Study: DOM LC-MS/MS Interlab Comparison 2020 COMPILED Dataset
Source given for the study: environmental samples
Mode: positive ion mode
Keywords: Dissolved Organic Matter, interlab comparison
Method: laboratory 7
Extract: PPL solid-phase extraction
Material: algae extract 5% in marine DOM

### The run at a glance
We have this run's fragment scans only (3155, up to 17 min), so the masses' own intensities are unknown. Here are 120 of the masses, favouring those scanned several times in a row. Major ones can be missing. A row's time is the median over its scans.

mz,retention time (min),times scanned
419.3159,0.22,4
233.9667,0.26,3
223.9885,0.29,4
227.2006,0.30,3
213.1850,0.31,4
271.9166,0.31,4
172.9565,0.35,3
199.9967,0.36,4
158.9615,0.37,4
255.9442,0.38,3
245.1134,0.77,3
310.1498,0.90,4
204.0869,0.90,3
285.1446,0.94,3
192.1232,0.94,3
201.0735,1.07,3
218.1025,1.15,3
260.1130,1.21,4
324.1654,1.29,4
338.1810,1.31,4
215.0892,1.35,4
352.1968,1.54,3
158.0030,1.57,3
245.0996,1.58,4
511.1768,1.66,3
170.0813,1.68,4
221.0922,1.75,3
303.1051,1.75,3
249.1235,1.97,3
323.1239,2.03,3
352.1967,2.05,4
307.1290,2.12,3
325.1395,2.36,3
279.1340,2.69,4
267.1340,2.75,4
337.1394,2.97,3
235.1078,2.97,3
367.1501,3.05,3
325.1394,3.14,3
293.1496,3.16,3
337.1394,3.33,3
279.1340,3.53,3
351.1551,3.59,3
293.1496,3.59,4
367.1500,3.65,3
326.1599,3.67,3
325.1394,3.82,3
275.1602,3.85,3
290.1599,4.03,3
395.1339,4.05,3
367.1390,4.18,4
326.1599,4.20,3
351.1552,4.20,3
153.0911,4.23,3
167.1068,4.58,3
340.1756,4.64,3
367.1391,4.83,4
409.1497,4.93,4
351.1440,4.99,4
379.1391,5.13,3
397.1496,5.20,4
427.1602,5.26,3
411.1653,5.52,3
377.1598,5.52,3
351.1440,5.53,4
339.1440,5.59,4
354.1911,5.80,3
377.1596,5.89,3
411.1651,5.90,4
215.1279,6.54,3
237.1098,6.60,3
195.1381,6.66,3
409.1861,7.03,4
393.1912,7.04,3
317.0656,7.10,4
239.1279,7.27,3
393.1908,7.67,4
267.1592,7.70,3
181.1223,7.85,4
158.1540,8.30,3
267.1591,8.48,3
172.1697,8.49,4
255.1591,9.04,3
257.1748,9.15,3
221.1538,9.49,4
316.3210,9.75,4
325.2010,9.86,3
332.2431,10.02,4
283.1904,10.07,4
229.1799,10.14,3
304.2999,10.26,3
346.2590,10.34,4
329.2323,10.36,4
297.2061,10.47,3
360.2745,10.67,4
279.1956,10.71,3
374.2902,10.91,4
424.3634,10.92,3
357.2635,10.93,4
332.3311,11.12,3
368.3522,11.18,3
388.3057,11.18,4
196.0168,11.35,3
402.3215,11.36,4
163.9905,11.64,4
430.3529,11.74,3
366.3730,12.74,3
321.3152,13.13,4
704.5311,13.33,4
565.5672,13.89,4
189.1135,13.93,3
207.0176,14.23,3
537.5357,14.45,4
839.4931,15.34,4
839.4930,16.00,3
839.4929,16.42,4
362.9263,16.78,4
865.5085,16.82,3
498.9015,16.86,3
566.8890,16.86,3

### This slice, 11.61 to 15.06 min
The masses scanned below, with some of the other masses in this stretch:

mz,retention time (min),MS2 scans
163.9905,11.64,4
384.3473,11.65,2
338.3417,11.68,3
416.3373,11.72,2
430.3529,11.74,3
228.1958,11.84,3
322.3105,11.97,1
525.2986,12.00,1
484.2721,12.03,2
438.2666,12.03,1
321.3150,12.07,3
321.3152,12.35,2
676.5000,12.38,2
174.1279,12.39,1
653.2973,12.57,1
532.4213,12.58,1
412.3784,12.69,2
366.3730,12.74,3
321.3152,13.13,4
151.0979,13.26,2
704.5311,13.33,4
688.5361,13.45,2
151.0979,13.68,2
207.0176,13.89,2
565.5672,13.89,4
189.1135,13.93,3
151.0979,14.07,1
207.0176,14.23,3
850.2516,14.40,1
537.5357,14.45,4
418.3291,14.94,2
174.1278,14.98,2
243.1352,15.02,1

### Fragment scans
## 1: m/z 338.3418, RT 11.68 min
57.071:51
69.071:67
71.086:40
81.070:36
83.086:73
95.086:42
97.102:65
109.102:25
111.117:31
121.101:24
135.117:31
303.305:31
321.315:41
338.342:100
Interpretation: Composition C22H44NO+; not identified further. Confidence 1.00. Class: Fatty Acyls.

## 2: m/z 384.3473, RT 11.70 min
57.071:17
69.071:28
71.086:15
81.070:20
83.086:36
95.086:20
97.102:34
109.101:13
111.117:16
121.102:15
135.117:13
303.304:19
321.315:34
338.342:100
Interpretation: C23H46NO3+; most likely C23H45NO3 as [M+H]+. No structure assigned. Confidence 0.96.
Ranked candidates for C23H45NO3 [M+H]+:
- 23-amino-23-oxotricosanoic acid, NC(=O)CCCCCCCCCCCCCCCCCCCCCC(=O)O, p=0.14
- something else, p=0.86

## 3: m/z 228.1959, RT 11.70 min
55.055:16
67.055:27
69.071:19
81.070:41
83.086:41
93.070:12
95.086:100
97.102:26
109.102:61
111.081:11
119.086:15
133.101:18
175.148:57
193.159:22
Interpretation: Composition C13H26NO2+; not identified further. Confidence 1.00.

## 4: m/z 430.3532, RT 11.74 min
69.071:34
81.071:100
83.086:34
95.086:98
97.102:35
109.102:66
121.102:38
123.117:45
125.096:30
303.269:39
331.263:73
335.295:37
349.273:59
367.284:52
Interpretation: C24H48NO5+; most likely C24H44O5 as [M+NH4]+. No structure assigned. Confidence 0.96.

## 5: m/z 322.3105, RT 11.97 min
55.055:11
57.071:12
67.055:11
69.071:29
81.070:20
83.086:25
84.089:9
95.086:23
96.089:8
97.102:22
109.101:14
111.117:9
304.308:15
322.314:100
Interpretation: Small ions: 97.102 C7H13+, 95.086 C7H11+, 83.086 C6H11+, 81.070 C6H9+, 69.071 C5H9+. Ranked ion formulas (unconfirmed): C21H40NO+, score 0.77. If right, neutral C21H39NO, [M+H]+.

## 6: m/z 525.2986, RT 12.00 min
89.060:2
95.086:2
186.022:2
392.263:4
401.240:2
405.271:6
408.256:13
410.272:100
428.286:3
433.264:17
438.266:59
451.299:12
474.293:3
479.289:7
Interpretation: Neutral losses: C2H2O3 to 451.299. Ranked ion formulas (unconfirmed): C27H45N2O6S+, score 0.13.

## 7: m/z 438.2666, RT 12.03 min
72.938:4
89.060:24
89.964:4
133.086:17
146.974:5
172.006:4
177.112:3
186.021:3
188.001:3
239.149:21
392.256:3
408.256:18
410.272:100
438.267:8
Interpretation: Neutral losses: CH2O to 408.256. Small ions: 133.086 C6H13O3+, 89.060 C4H9O2+. Commonly read as 133.086 (polyethylene glycol unit), 89.060 (polyethylene glycol unit), though other structures fit.

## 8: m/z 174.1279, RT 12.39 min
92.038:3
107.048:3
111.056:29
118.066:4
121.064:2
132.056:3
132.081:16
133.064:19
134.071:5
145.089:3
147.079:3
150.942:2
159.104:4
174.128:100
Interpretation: Neutral losses: C3H6 to 132.081, C4H8 to 118.066. C12H16N+; most likely C12H15N as [M+H]+. No structure assigned.

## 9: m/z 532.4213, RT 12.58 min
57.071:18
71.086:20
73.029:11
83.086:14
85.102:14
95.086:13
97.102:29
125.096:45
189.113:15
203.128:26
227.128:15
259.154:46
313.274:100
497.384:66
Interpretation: Composition C29H58NO7+; not identified further. Confidence 1.00. Class: Glycerolipids.

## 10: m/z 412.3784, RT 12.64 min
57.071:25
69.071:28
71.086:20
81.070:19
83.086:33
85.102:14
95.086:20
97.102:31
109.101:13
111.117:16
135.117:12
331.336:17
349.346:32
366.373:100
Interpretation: Neutral losses: CH2O2 to 366.373. Composition C25H50NO3+; not identified further. Confidence 1.00.

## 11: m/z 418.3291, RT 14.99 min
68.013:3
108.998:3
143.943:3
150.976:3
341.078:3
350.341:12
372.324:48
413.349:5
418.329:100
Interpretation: Neutral losses: CH2O2 to 372.324. Ion formula probably C24H45NNaO3+. Confidence 0.63.

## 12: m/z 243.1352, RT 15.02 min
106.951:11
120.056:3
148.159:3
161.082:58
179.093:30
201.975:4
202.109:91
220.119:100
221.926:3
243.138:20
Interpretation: Composition C12H15N6+; not identified further. Another ion of the same compound would help confirm this. Confidence 0.98.

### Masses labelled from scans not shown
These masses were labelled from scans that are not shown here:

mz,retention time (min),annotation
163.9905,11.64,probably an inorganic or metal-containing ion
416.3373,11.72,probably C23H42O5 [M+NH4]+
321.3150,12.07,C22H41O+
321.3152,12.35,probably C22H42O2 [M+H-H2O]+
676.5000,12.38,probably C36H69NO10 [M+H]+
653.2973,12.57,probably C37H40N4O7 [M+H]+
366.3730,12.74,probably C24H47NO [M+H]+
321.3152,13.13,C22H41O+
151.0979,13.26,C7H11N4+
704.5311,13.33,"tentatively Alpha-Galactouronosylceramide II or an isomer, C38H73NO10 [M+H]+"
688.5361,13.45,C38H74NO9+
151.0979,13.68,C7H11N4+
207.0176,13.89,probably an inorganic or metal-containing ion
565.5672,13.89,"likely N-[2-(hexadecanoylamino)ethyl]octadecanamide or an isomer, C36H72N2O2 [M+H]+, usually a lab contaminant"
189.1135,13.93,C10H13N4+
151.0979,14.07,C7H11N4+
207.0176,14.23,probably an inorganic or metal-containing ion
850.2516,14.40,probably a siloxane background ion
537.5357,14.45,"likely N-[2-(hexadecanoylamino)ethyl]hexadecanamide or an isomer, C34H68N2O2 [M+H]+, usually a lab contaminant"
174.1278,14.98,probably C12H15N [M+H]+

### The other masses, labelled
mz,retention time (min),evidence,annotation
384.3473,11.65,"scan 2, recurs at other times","probably C23H45NO3 [M+H]+ (perhaps background, or a peak's tail)"
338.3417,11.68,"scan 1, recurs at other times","C22H44NO+ (perhaps background, or a peak's tail)"
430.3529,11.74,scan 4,probably C24H44O5 [M+NH4]+
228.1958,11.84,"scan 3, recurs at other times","C13H26NO2+ (perhaps background, or a peak's tail)"
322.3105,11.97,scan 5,no label
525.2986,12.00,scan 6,no label
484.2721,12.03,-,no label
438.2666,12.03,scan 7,no label
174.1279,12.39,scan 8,probably C12H15N [M+H]+
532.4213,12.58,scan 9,C29H58NO7+
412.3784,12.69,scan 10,C25H50NO3+
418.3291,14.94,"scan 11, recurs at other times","tentatively C24H45NNaO3+ (perhaps background, or a peak's tail)"
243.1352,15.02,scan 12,probably C12H15N6+